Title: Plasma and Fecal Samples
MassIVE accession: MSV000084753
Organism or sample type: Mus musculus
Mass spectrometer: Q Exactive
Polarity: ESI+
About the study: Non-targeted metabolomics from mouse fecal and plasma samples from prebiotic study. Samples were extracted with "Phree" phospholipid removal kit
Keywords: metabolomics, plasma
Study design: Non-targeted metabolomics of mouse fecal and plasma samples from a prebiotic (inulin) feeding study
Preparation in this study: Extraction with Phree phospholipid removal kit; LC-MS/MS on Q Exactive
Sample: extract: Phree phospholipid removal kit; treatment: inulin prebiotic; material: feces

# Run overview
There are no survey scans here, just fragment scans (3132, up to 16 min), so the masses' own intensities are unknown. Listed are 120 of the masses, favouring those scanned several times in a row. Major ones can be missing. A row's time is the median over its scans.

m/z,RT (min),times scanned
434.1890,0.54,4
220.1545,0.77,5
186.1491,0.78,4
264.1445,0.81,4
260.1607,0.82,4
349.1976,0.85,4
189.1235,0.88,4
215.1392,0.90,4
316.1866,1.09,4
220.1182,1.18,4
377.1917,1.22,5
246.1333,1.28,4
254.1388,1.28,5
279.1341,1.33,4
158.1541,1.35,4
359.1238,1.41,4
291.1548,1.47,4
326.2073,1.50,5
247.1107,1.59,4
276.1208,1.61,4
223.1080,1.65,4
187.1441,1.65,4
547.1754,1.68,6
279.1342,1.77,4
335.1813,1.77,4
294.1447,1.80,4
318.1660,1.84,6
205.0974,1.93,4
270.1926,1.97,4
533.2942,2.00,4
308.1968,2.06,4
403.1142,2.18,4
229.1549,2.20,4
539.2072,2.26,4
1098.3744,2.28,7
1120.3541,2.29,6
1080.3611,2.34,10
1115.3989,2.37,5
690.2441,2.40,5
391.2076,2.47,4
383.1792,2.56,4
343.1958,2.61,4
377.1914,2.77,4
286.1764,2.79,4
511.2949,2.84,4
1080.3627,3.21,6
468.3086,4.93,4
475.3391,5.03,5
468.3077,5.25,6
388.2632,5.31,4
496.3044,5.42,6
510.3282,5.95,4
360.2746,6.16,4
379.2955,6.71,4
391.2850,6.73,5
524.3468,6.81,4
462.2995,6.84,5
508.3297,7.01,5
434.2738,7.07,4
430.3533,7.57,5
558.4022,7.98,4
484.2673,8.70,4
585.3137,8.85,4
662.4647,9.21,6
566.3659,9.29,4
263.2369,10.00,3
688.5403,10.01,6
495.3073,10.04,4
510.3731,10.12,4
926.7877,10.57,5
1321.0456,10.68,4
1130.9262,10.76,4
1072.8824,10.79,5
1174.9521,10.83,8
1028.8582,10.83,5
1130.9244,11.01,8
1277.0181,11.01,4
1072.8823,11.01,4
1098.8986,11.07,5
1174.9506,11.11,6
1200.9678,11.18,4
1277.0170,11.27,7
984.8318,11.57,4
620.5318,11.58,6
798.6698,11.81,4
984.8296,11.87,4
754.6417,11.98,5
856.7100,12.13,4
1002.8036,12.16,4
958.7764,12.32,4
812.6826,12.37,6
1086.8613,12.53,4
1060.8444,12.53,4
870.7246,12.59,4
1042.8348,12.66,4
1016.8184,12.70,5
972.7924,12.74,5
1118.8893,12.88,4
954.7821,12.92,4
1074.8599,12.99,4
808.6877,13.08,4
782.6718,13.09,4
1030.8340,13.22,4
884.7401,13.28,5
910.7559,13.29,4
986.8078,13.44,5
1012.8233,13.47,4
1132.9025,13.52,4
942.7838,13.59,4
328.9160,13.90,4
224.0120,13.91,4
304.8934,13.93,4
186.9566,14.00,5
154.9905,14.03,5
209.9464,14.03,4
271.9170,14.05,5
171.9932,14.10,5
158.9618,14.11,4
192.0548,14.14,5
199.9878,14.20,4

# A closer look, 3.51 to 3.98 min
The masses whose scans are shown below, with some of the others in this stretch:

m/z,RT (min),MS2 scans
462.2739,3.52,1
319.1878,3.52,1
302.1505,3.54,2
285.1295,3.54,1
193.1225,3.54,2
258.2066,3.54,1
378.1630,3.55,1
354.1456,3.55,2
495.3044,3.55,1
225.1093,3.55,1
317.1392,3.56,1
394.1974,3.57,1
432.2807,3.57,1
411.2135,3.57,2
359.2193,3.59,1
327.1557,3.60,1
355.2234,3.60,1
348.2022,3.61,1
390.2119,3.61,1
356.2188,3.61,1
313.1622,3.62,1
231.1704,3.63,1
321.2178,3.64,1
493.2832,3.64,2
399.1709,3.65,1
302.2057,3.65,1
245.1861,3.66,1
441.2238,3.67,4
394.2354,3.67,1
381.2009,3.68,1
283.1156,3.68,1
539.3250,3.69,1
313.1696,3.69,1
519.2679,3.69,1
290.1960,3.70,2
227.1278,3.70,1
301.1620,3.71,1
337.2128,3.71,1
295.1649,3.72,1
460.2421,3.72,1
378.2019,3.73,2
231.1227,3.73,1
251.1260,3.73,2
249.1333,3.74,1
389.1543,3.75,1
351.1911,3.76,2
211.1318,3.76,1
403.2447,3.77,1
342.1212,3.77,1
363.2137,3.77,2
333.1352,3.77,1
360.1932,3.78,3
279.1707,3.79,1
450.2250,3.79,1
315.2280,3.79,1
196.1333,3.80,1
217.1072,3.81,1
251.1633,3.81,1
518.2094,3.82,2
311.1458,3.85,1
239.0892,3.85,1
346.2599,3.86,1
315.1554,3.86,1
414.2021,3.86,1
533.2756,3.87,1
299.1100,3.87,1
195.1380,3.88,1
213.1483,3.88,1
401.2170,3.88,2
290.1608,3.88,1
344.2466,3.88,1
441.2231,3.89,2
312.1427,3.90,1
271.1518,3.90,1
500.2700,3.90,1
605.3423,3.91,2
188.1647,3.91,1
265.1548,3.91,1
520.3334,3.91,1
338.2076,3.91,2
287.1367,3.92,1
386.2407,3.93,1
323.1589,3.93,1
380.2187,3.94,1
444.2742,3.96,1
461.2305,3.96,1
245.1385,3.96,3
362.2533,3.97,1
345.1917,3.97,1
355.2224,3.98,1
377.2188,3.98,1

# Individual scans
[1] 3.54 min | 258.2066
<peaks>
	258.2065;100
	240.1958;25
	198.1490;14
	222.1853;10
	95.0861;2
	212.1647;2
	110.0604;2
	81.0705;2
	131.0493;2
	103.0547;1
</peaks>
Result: C14H28NO3+; most likely C14H27NO3 as [M+H]+. No structure assigned.
Peaks: 258.2065 C14H28NO3+ (precursor); 240.1958 C14H26NO2+ (loss of H2O); 222.1853 C14H24NO+ (loss of 2 H2O); 212.1647 C12H22NO2+ (loss of C2H6O); 198.1490 C11H20NO2+ (loss of C3H8O); 110.0604 C6H8NO+; 103.0547 C8H7+; 95.0861 C7H11+; 81.0705 C6H9+
Structure candidates for C14H27NO3 [M+H]+, most likely first: CC1NC(CCCCCCCC(=O)O)CCC1O: 0.15; other: 0.85

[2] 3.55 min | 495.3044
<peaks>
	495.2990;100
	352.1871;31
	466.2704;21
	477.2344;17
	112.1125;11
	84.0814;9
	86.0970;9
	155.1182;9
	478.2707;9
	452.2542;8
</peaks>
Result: Low-mass fragments fit 155.1182 C8H15N2O+, 112.1125 C7H14N+, 86.0970 C5H12N+, 84.0814 C5H10N+. Commonly read as 86.0970 (leucine or isoleucine immonium), 84.0814 (lysine or pipecolate immonium), though other structures fit.

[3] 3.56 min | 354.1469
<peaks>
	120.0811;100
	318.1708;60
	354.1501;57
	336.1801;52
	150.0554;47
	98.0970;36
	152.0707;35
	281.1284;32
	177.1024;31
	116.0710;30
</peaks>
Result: Precursor loses HCl to 318.1708. Low-mass fragments fit 152.0707 C8H10NO2+, 120.0811 C8H10N+, 116.0710 C5H10NO2+, 98.0970 C6H12N+. Commonly read as 120.0811 (phenylalanine immonium), though other structures fit.

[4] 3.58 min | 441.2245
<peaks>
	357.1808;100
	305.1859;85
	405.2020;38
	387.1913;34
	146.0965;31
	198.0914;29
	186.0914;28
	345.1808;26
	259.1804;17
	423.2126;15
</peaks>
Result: C21H33N2O8+; most likely C21H32N2O8 as [M+H]+. No structure assigned. Likely class: Carboxylic acids and derivatives.
Peaks: 423.2126 C21H31N2O7+ (loss of H2O); 405.2020 C21H29N2O6+ (loss of 2 H2O); 387.1913 C21H27N2O5+ (loss of 3 H2O); 357.1808 C20H25N2O4+; 345.1808 C19H25N2O4+; 305.1859 C17H25N2O3+; 259.1804 C16H23N2O+; 198.0914 C13H12NO+; 186.0914 C12H12NO+; 146.0965 C10H12N+

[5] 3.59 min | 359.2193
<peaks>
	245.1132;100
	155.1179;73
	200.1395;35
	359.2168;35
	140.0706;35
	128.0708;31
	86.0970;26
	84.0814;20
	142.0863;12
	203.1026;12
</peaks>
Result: C17H31N2O6+; most likely C17H30N2O6 as [M+H]+. No structure assigned. Likely class: Carboxylic acids and derivatives.
Peaks: 359.2168 C17H31N2O6+ (precursor); 245.1132 C10H17N2O5+; 203.1026 C8H15N2O4+; 155.1179 C8H15N2O+; 142.0863 C7H12NO2+; 140.0706 C7H10NO2+; 128.0708 C6H10NO2+; 86.0970 C5H12N+; 84.0814 C5H10N+

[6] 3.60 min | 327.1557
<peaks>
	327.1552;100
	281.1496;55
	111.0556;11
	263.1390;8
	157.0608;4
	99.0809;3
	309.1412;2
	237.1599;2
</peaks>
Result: C15H23N2O6+; most likely C15H22N2O6 as [M+H]+. No structure assigned.
Peaks: 327.1552 C15H23N2O6+ (precursor); 281.1496 C14H21N2O4+ (loss of CH2O2); 263.1390 C14H19N2O3+ (loss of CH2O2 + H2O); 157.0608 C6H9N2O3+; 111.0556 C5H7N2O+; 99.0809 C6H11O+

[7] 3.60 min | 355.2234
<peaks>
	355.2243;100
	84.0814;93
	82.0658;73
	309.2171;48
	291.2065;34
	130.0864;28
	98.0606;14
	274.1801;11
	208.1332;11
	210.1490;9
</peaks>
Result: Ion C18H31N2O5+; neutral C18H30N2O5, RDBE 5; structure open.
Peaks: 355.2243 C18H31N2O5+ (precursor); 309.2171 C17H29N2O3+ (loss of CH2O2); 291.2065 C17H27N2O2+ (loss of CH2O2 + H2O); 274.1801 C17H24NO2+; 210.1490 C12H20NO2+; 208.1332 C12H18NO2+; 130.0864 C6H12NO2+; 98.0606 C5H8NO+; 84.0814 C5H10N+; 82.0658 C5H8N+

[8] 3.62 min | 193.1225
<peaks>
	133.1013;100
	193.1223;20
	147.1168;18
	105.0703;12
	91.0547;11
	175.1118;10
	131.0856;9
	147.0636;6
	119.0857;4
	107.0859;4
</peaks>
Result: The ion is C12H17O2+.
Peaks: 193.1223 C12H17O2+ (precursor); 175.1118 C12H15O+ (loss of H2O); 147.1168 C11H15+ (loss of CH2O2); 133.1013 C10H13+ (loss of C2H4O2); 131.0856 C10H11+ (loss of C2H6O2); 105.0703 C8H9+ (loss of C4H8O2); 91.0547 C7H7+

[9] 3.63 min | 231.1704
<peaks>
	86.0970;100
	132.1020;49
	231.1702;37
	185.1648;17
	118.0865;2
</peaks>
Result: C11H23N2O3+; most likely C11H22N2O3 as [M+H]+. No structure assigned. Likely class: Carboxylic acids and derivatives.
Peaks: 231.1702 C11H23N2O3+ (precursor); 185.1648 C10H21N2O+ (loss of CH2O2); 132.1020 C6H14NO2+ (loss of C5H9NO); 86.0970 C5H12N+
Structure candidates for C11H22N2O3 [M+H]+, most likely first: 4-methyl-2-(2-methylpropylcarbamoylamino)pentanoic acid, CC(C)CNC(=O)NC(CC(C)C)C(=O)O: 0.06; 2-(3-isobutylureido)-3-methylpentanoic acid, CCC(C)C(NC(=O)NCC(C)C)C(=O)O: 0.04; other: 0.90

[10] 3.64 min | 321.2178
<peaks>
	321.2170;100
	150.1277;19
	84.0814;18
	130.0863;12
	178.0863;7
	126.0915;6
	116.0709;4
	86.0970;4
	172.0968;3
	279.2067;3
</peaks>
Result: C18H29N2O3+; most likely C18H28N2O3 as [M+H]+. No structure assigned. Likely class: Carboxylic acids and derivatives.
Peaks: 321.2170 C18H29N2O3+ (precursor); 279.2067 C16H27N2O2+ (loss of C2H2O); 178.0863 C10H12NO2+; 172.0968 C8H14NO3+; 150.1277 C10H16N+; 130.0863 C6H12NO2+; 126.0915 C7H12NO+; 116.0709 C5H10NO2+; 86.0970 C5H12N+; 84.0814 C5H10N+

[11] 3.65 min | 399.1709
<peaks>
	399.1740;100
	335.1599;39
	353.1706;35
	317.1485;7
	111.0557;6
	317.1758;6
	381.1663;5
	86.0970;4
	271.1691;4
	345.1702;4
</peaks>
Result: Low-mass fragments fit 111.0557 C5H7N2O+, 86.0970 C5H12N+.

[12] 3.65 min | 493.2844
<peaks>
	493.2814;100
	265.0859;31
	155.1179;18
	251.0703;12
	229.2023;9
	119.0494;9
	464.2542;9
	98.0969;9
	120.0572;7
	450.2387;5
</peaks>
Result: Ranked ion formulas (unconfirmed): C25H41N4O4S+ 0.69. If right, neutral C25H40N4O4S, [M+H]+. If C25H41N4O4S+: assigned ions: 265.0859 C17H13O3+, 251.0703 C16H11O3+, 229.2023 C11H25N4O+, 155.1179 C8H15N2O+, 119.0494 C8H7O+, 98.0969 C6H12N+.

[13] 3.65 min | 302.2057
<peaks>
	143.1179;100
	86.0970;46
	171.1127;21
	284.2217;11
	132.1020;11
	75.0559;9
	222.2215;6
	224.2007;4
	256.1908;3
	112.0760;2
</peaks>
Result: C14H28N3O4+; most likely C14H27N3O4 as [M+H]+. No structure assigned.
Peaks: 171.1127 C8H15N2O2+; 143.1179 C7H15N2O+; 132.1020 C6H14NO2+; 86.0970 C5H12N+; 75.0559 C2H7N2O+
Structure candidates for C14H27N3O4 [M+H]+, most likely first: Gly-Ile-Ile, CCC(C)C(NC(=O)C(NC(=O)CN)C(C)CC)C(=O)O: 0.17; Gly-Leu-Ile, CCC(C)C(NC(=O)C(CC(C)C)NC(=O)CN)C(=O)O: 0.05; Gly-Ile-Leu, CCC(C)C(NC(=O)CN)C(=O)NC(CC(C)C)C(=O)O: 0.04; other: 0.74

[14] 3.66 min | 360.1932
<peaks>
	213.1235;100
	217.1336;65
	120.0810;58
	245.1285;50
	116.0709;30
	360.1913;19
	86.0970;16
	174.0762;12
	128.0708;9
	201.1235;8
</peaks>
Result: [M+H]+ of C19H25N3O4; probably Phe-Pro-Pro, NC(Cc1ccccc1)C(=O)N1CCCC1C(=O)N1CCCC1C(=O)O or a near isomer. Likely class: Polypeptides.
Peaks: 360.1913 C19H26N3O4+ (precursor); 245.1285 C14H17N2O2+; 217.1336 C13H17N2O+; 213.1235 C10H17N2O3+; 201.1235 C9H17N2O3+; 174.0762 C7H12NO4+; 128.0708 C6H10NO2+; 120.0810 C8H10N+; 116.0709 C5H10NO2+; 86.0970 C5H12N+

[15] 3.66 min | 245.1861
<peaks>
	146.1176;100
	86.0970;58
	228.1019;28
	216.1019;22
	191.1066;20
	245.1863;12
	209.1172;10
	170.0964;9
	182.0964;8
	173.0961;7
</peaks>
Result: C12H25N2O3+; most likely C12H24N2O3 as [M+H]+. No structure assigned. Likely class: Carboxylic acids and derivatives.
Peaks: 245.1863 C12H25N2O3+ (precursor); 146.1176 C7H16NO2+ (loss of C5H9NO); 86.0970 C5H12N+

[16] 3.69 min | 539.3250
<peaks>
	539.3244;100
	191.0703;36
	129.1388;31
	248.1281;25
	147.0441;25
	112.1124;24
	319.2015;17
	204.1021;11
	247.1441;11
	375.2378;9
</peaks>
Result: C30H43N4O5+; most likely C30H42N4O5 as [M+H]+. No structure assigned.
Peaks: 539.3244 C30H43N4O5+ (precursor); 319.2015 C18H27N2O3+; 248.1281 C14H18NO3+; 247.1441 C14H19N2O2+; 204.1021 C12H14NO2+; 191.0703 C11H11O3+; 147.0441 C9H7O2+; 129.1388 C7H17N2+; 112.1124 C7H14N+
Structure candidates for C30H42N4O5 [M+H]+, most likely first: COc1ccc(C=CC(=O)N2CCCCNCCCNC(c3ccc(O)cc3)CC(=O)NCCC2)cc1OC (in silico): 0.13; other: 0.87

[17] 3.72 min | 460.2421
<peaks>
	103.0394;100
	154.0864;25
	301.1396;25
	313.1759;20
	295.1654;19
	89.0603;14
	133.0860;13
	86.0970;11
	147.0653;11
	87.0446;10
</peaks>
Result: Low-mass fragments fit 154.0864 C8H12NO2+, 133.0860 C6H13O3+, 103.0394 C4H7O3+, 89.0603 C4H9O2+, 87.0446 C4H7O2+, 86.0970 C5H12N+.

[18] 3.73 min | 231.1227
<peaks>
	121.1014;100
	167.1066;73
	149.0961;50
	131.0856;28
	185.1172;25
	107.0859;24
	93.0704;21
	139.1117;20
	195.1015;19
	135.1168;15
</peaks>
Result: C11H19O5+; most likely C11H18O5 as [M+H]+. No structure assigned.
Peaks: 195.1015 C11H15O3+ (loss of 2 H2O); 185.1172 C10H17O3+ (loss of CH2O2); 167.1066 C10H15O2+ (loss of CH2O2 + H2O); 149.0961 C10H13O+; 139.1117 C9H15O+ (loss of C2H4O4); 135.1168 C10H15+ (loss of CH4O5); 131.0856 C10H11+; 121.1014 C9H13+; 107.0859 C8H11+; 93.0704 C7H9+

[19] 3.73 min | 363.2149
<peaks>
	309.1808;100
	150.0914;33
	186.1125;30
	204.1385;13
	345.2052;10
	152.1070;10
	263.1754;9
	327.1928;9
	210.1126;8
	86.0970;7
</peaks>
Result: Precursor loses H2O to 345.2052. Low-mass fragments fit 152.1070 C9H14NO+, 150.0914 C9H12NO+, 86.0970 C5H12N+.

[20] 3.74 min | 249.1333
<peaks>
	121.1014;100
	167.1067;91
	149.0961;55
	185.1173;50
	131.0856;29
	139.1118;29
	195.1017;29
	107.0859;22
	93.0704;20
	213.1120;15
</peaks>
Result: C11H21O6+; most likely C11H20O6 as [M+H]+. No structure assigned.
Peaks: 213.1120 C11H17O4+ (loss of 2 H2O); 195.1017 C11H15O3+ (loss of 3 H2O); 185.1173 C10H17O3+ (loss of CH2O2 + H2O); 167.1067 C10H15O2+; 149.0961 C10H13O+; 139.1118 C9H15O+; 131.0856 C10H11+; 121.1014 C9H13+; 107.0859 C8H11+; 93.0704 C7H9+
Structure candidates for C11H20O6 [M+H]+, most likely first: 2,3-dihydroxyundecanedioic acid, O=C(O)CCCCCCCC(O)C(O)C(=O)O: 0.42; other: 0.58

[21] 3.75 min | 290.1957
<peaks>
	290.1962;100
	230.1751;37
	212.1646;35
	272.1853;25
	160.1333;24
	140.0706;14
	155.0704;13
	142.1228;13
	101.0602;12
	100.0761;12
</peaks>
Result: C14H28NO5+; most likely C14H27NO5 as [M+H]+. No structure assigned.
Peaks: 290.1962 C14H28NO5+ (precursor); 272.1853 C14H26NO4+ (loss of H2O); 230.1751 C12H24NO3+ (loss of C2H4O2); 212.1646 C12H22NO2+ (loss of C2H6O3); 160.1333 C8H18NO2+; 155.0704 C8H11O3+; 142.1228 C8H16NO+; 140.0706 C7H10NO2+; 101.0602 C5H9O2+; 100.0761 C5H10NO+

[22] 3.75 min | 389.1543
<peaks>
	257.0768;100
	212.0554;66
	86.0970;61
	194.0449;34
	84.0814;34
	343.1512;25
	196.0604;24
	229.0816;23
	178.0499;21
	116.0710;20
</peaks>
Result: Tentative composition C16H25N2O9+.
Peaks: 343.1512 C15H23N2O7+ (loss of CH2O2); 257.0768 C10H13N2O6+; 229.0816 C9H13N2O5+; 212.0554 C9H10NO5+; 196.0604 C9H10NO4+; 194.0449 C9H8NO4+; 178.0499 C9H8NO3+; 116.0710 C5H10NO2+; 86.0970 C5H12N+; 84.0814 C5H10N+

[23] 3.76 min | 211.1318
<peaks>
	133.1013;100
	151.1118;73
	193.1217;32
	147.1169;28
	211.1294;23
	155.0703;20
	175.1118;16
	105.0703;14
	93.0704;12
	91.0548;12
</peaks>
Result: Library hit: Jasmonic acid; C12H18O3; [M+H]+; CCC=CCC1C(=O)CCC1CC(=O)O. Compound class: Fatty Acyls.
Peaks: 193.1217 C12H17O2+ (loss of H2O); 175.1118 C12H15O+ (loss of 2 H2O); 155.0703 C8H11O3+ (*CC1C(=O)CCC1CC(=O)O); 151.1118 C10H15O+ (*C1CCC(=O)C1CC=CCC); 147.1169 C11H15+ (loss of CH2O2 + H2O); 133.1013 C10H13+ (loss of C2H6O3); 105.0703 C8H9+; 93.0704 C7H9+; 91.0548 C7H7+

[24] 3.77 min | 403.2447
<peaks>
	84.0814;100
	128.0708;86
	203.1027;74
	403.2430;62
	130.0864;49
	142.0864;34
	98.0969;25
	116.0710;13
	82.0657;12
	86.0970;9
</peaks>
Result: Formula C19H34N2O7 ([M+H]+), rings plus double bonds: 4. No structure assigned.
Peaks: 403.2430 C19H35N2O7+ (precursor); 203.1027 C8H15N2O4+; 142.0864 C7H12NO2+; 130.0864 C6H12NO2+; 128.0708 C6H10NO2+; 116.0710 C5H10NO2+; 98.0969 C6H12N+; 86.0970 C5H12N+; 84.0814 C5H10N+; 82.0657 C5H8N+

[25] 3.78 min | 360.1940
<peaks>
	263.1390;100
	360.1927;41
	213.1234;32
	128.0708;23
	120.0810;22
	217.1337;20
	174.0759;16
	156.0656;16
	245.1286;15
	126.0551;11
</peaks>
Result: [M+H]+ of C19H25N3O4; probably Pro-Pro-Phe, O=C(O)C(Cc1ccccc1)NC(=O)C1CCCN1C(=O)C1CCCN1 or a near isomer. Likely class: Polypeptides.
Peaks: 360.1927 C19H26N3O4+ (precursor); 263.1390 C14H19N2O3+ (loss of C5H7NO); 245.1286 C14H17N2O2+; 217.1337 C13H17N2O+; 213.1234 C10H17N2O3+; 174.0759 C7H12NO4+; 156.0656 C7H10NO3+; 128.0708 C6H10NO2+; 126.0551 C6H8NO2+; 120.0810 C8H10N+

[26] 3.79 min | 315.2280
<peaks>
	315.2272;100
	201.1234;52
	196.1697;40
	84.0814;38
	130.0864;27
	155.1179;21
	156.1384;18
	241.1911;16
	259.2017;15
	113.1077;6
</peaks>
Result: C16H31N2O4+; most likely C16H30N2O4 as [M+H]+. No structure assigned. Likely class: Carboxylic acids and derivatives.
Peaks: 315.2272 C16H31N2O4+ (precursor); 259.2017 C13H27N2O3+ (loss of C3H4O); 241.1911 C13H25N2O2+ (loss of C3H6O2); 201.1234 C9H17N2O3+; 196.1697 C12H22NO+; 156.1384 C9H18NO+; 155.1179 C8H15N2O+; 130.0864 C6H12NO2+; 113.1077 C6H13N2+; 84.0814 C5H10N+
Structure candidates for C16H30N2O4 [M+H]+, most likely first: CCCCCC(=O)CCNCCCCC(NC(C)=O)C(=O)O (in silico): 0.15; other: 0.85

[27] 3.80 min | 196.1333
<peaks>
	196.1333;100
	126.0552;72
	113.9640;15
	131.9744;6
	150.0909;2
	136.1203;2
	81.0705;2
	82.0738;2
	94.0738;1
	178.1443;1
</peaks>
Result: The ion is C11H18NO2+.
Peaks: 196.1333 C11H18NO2+ (precursor); 126.0552 C6H8NO2+ (loss of C5H10)

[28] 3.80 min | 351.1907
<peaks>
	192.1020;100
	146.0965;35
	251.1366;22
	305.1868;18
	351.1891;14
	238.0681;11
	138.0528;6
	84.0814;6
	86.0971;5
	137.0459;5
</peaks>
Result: C18H27N2O5+; most likely C18H26N2O5 as [M+H]+. No structure assigned. Likely class: Carboxylic acids and derivatives.
Peaks: 351.1891 C18H27N2O5+ (precursor); 305.1868 C17H25N2O3+ (loss of CH2O2); 192.1020 C11H14NO2+; 146.0965 C10H12N+; 86.0971 C5H12N+; 84.0814 C5H10N+
Structure candidates for C18H26N2O5 [M+H]+, most likely first: CC(C)CC(NC(=O)C(C)NC(Cc1ccccc1)C(=O)O)C(=O)O (in silico): 0.07; CCC(C)C(NC(=O)C(C)NC(Cc1ccccc1)C(=O)O)C(=O)O (in silico): 0.06; other: 0.87

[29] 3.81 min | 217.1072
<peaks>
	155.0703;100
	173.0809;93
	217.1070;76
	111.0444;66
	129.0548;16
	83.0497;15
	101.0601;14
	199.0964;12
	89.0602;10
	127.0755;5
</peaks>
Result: The ion is C10H17O5+.
Peaks: 217.1070 C10H17O5+ (precursor); 199.0964 C10H15O4+ (loss of H2O); 173.0809 C8H13O4+ (loss of C2H4O); 155.0703 C8H11O3+ (loss of C2H6O2); 129.0548 C6H9O3+ (loss of C4H8O2); 127.0755 C7H11O2+ (loss of C3H6O3); 111.0444 C6H7O2+; 101.0601 C5H9O2+; 89.0602 C4H9O2+; 83.0497 C5H7O+

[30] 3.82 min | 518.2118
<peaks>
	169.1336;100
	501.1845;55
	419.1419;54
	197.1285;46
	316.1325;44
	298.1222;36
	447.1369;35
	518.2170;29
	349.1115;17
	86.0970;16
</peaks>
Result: Tentative composition C23H33N3NaO9+. Another ion of the same compound would help confirm this.
Peaks: 518.2170 C23H33N3NaO9+ (precursor); 501.1845 C23H30N2NaO9+ (loss of NH3); 447.1369 C19H24N2NaO9+ (loss of C4H9N); 419.1419 C18H24N2NaO8+ (loss of C5H9NO); 349.1115 C12H19N3O9+•; 316.1325 C21H18NO2+; 298.1222 C21H16NO+; 197.1285 C10H17N2O2+; 169.1336 C9H17N2O+; 86.0970 C5H12N+

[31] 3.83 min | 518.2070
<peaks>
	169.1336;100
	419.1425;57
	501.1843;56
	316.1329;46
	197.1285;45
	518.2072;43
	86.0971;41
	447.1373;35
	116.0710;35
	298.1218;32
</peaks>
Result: Low-mass fragments fit 116.0710 C5H10NO2+, 86.0971 C5H12N+. Commonly read as 86.0971 (leucine or isoleucine immonium), though other structures fit. Ranked ion formulas (unconfirmed): C27H33N3NaO4S+ 0.13.

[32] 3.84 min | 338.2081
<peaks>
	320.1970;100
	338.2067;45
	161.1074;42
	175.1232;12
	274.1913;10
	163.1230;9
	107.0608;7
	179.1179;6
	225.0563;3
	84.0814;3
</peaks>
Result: C17H28N3O4+; most likely C17H27N3O4 as [M+H]+. No structure assigned. Likely class: Carboxylic acids and derivatives.
Peaks: 338.2067 C17H28N3O4+ (precursor); 320.1970 C17H26N3O3+ (loss of H2O); 274.1913 C16H24N3O+ (loss of CH2O2 + H2O); 179.1179 C10H15N2O+; 175.1232 C11H15N2+; 163.1230 C10H15N2+; 161.1074 C10H13N2+; 107.0608 C6H7N2+

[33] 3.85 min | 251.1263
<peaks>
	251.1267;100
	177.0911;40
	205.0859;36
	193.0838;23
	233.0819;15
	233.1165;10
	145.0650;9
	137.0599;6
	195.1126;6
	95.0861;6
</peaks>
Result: Tentative composition C12H20NaO4+. A better scan would help confirm this.
Peaks: 251.1267 C12H20NaO4+ (precursor); 193.0838 C9H14NaO3+ (loss of C3H6O); 177.0911 C11H13O2+; 145.0650 C10H9O+; 137.0599 C8H9O2+; 95.0861 C7H11+

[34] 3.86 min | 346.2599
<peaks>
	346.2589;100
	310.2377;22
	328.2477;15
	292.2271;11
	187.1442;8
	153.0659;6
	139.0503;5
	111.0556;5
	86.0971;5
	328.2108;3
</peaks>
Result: C18H36NO5+; most likely C18H35NO5 as [M+H]+. No structure assigned.
Peaks: 346.2589 C18H36NO5+ (precursor); 328.2477 C18H34NO4+ (loss of H2O); 310.2377 C18H32NO3+ (loss of 2 H2O); 292.2271 C18H30NO2+ (loss of 3 H2O); 86.0971 C5H12N+
Structure candidates for C18H35NO5 [M+H]+, most likely first: CC1NC(CCC(O)CCCCCCC(O)CC(=O)O)CCC1O: 0.23; CC1CNC(C)C(O)C(C)(O)COC(=O)C(C)CCCC(C)(O)C1: 0.05; other: 0.72

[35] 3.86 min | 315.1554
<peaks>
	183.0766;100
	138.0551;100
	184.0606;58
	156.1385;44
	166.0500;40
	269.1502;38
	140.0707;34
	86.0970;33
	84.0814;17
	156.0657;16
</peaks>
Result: The ion is C14H23N2O6+. Likely class: Carboxylic acids and derivatives.
Peaks: 269.1502 C13H21N2O4+ (loss of CH2O2); 184.0606 C8H10NO4+; 183.0766 C8H11N2O3+; 166.0500 C8H8NO3+; 156.1385 C9H18NO+; 156.0657 C7H10NO3+; 140.0707 C7H10NO2+; 138.0551 C7H8NO2+; 86.0970 C5H12N+; 84.0814 C5H10N+

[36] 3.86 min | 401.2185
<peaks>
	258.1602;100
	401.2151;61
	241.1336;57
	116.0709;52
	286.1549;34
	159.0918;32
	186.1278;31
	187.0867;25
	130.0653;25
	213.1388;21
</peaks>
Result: Ranked ion formulas (unconfirmed): C21H29N4O4+ 0.85. If right, neutral C21H28N4O4, [M+H]+. If C21H29N4O4+: assigned ions: 286.1549 C16H20N3O2+, 258.1602 C15H20N3O+, 241.1336 C15H17N2O+, 213.1388 C14H17N2+, 187.0867 C11H11N2O+, 186.1278 C13H16N+, 159.0918 C10H11N2+, 130.0653 C9H8N+, 116.0709 C5H10NO2+.

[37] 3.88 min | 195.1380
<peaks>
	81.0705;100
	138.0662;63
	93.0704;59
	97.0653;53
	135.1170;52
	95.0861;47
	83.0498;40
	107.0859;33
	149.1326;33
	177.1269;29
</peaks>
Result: The ion is C12H19O2+.
Peaks: 177.1269 C12H17O+ (loss of H2O); 149.1326 C11H17+ (loss of CH2O2); 135.1170 C10H15+ (loss of C2H4O2); 107.0859 C8H11+ (loss of C4H8O2); 97.0653 C6H9O+ (loss of C6H10O); 95.0861 C7H11+; 93.0704 C7H9+; 83.0498 C5H7O+; 81.0705 C6H9+

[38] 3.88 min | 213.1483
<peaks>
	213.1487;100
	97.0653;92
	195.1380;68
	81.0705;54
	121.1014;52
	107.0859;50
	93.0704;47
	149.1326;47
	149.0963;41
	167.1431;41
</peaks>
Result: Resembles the [M+H-H2O]+ spectrum of Brassylic acid (O=C(O)CCCCCCCCCCCC(=O)O, m/z 227.1642); the precursor differs by -CH2. Ion formula C12H21O3+. The scaffold is a hypothesis.
Peaks: 213.1487 C12H21O3+ (precursor); 195.1380 C12H19O2+ (loss of H2O); 167.1431 C11H19O+ (loss of CH2O2); 149.1326 C11H17+ (loss of CH2O2 + H2O); 121.1014 C9H13+ (loss of C3H8O3); 107.0859 C8H11+; 97.0653 C6H9O+; 93.0704 C7H9+; 81.0705 C6H9+

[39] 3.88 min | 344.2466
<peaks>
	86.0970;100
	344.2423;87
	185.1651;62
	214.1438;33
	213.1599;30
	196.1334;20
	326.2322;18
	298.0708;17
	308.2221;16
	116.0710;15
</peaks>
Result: Low-mass fragments fit 116.0710 C5H10NO2+, 86.0970 C5H12N+. Commonly read as 86.0970 (leucine or isoleucine immonium), though other structures fit.

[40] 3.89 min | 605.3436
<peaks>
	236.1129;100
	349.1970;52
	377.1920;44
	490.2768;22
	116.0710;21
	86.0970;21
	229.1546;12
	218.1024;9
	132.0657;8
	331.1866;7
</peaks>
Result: Low-mass fragments fit 132.0657 C5H10NO3+, 116.0710 C5H10NO2+, 86.0970 C5H12N+. Commonly read as 86.0970 (leucine or isoleucine immonium), though other structures fit. Ranked ion formulas (unconfirmed): C32H49N2O9+ 0.31.

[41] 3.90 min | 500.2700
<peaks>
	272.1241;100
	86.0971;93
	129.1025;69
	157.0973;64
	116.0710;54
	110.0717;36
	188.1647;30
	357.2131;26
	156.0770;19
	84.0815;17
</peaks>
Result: C22H38N5O8+; most likely C22H37N5O8 as [M+H]+. No structure assigned.
Peaks: 357.2131 C16H29N4O5+; 272.1241 C11H18N3O5+; 188.1647 C10H22NO2+; 157.0973 C7H13N2O2+; 156.0770 C6H10N3O2+; 129.1025 C6H13N2O+; 116.0710 C5H10NO2+; 110.0717 C5H8N3+; 86.0971 C5H12N+; 84.0815 C5H10N+

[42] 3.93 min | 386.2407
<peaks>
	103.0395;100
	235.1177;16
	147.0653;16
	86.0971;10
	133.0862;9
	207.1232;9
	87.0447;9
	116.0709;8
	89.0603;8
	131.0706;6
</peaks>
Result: C16H36NO9+; most likely C16H32O9 as [M+NH4]+. No structure assigned. Likely class: Carboxylic acids and derivatives.
Peaks: 207.1232 C9H19O5+; 147.0653 C6H11O4+; 133.0862 C6H13O3+; 131.0706 C6H11O3+; 103.0395 C4H7O3+; 89.0603 C4H9O2+; 87.0447 C4H7O2+

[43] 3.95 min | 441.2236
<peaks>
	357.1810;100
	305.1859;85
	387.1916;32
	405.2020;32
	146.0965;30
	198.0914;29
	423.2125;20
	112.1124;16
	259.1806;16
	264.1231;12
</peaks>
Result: C21H33N2O8+; most likely C21H32N2O8 as [M+H]+. No structure assigned. Likely class: Carboxylic acids and derivatives.
Peaks: 423.2125 C21H31N2O7+ (loss of H2O); 405.2020 C21H29N2O6+ (loss of 2 H2O); 387.1916 C21H27N2O5+ (loss of 3 H2O); 357.1810 C20H25N2O4+; 305.1859 C17H25N2O3+; 264.1231 C14H18NO4+; 259.1806 C16H23N2O+; 198.0914 C13H12NO+; 146.0965 C10H12N+; 112.1124 C7H14N+

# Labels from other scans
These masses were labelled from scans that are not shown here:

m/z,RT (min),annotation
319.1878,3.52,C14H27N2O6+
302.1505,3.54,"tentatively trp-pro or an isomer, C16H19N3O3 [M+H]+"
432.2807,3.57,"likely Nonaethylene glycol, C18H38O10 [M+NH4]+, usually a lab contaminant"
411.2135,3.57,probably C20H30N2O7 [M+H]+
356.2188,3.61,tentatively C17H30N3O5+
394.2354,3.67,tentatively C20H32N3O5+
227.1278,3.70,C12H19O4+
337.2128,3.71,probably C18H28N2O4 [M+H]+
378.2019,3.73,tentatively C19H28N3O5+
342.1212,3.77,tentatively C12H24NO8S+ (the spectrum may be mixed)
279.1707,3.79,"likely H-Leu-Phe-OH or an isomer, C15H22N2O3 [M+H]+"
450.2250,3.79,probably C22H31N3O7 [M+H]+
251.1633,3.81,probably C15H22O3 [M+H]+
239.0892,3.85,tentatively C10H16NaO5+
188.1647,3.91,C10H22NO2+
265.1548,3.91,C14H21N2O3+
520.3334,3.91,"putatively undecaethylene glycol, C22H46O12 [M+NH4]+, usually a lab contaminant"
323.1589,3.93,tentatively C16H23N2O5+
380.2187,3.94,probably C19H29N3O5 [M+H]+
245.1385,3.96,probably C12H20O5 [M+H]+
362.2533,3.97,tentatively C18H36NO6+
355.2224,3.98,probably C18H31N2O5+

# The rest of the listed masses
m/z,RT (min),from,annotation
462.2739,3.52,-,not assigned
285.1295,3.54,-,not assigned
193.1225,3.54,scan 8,C12H17O2+
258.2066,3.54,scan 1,probably C14H27NO3 [M+H]+
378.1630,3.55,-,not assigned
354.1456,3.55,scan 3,not assigned
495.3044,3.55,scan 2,not assigned
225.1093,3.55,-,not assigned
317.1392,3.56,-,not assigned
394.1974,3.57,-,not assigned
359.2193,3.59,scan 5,probably C17H30N2O6 [M+H]+
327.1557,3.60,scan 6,probably C15H22N2O6 [M+H]+
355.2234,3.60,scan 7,C18H31N2O5+
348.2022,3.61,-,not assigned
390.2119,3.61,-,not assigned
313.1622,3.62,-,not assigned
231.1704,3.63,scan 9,probably C11H22N2O3 [M+H]+
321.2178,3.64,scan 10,probably C18H28N2O3 [M+H]+
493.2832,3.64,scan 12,not assigned
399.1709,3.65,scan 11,not assigned
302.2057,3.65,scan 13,probably C14H27N3O4 [M+H]+
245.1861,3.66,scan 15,probably C12H24N2O3 [M+H]+
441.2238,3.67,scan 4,probably C21H32N2O8 [M+H]+
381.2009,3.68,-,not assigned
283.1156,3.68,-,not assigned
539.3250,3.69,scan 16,probably C30H42N4O5 [M+H]+
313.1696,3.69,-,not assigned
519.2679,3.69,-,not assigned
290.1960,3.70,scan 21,probably C14H27NO5 [M+H]+
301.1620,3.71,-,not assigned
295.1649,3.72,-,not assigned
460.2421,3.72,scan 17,not assigned
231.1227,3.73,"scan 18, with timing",probably [M+H-H2O]+ of the molecule that gives 249.1333 (C11H20O6)
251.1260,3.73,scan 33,tentatively C12H20NaO4+
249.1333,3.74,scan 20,probably C11H20O6 [M+H]+
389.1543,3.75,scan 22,tentatively C16H25N2O9+
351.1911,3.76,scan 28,probably C18H26N2O5 [M+H]+
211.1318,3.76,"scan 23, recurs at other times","putatively Jasmonic acid, C12H18O3 [M+H]+ (perhaps background, or a peak's tail)"
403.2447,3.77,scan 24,probably C19H34N2O7 [M+H]+
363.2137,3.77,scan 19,not assigned
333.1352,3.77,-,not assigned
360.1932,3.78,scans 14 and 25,"likely Phe-Pro-Pro or an isomer, C19H25N3O4 [M+H]+"
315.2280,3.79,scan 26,probably C16H30N2O4 [M+H]+
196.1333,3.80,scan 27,C11H18NO2+
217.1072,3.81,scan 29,C10H17O5+
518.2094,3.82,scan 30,tentatively C23H33N3NaO9+
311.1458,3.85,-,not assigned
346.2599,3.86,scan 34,probably C18H35NO5 [M+H]+
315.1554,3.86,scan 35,C14H23N2O6+
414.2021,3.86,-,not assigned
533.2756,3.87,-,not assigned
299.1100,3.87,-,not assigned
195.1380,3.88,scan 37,C12H19O2+
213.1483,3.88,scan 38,C12H21O3+
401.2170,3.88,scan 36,not assigned
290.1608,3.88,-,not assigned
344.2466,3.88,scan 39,not assigned
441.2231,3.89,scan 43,probably C21H32N2O8 [M+H]+
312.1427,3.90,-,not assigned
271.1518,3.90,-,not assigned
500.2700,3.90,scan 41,probably C22H37N5O8 [M+H]+
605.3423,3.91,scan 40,not assigned
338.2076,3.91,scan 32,probably C17H27N3O4 [M+H]+
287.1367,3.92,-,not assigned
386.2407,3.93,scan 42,probably C16H32O9 [M+NH4]+
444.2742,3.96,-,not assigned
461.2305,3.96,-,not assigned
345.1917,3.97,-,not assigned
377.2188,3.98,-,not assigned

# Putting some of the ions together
- At 3.74 min, 2 masses probably come from one molecule, C11H20O6: 249.1333 [M+H]+ and 231.1227 [M+H-H2O]+.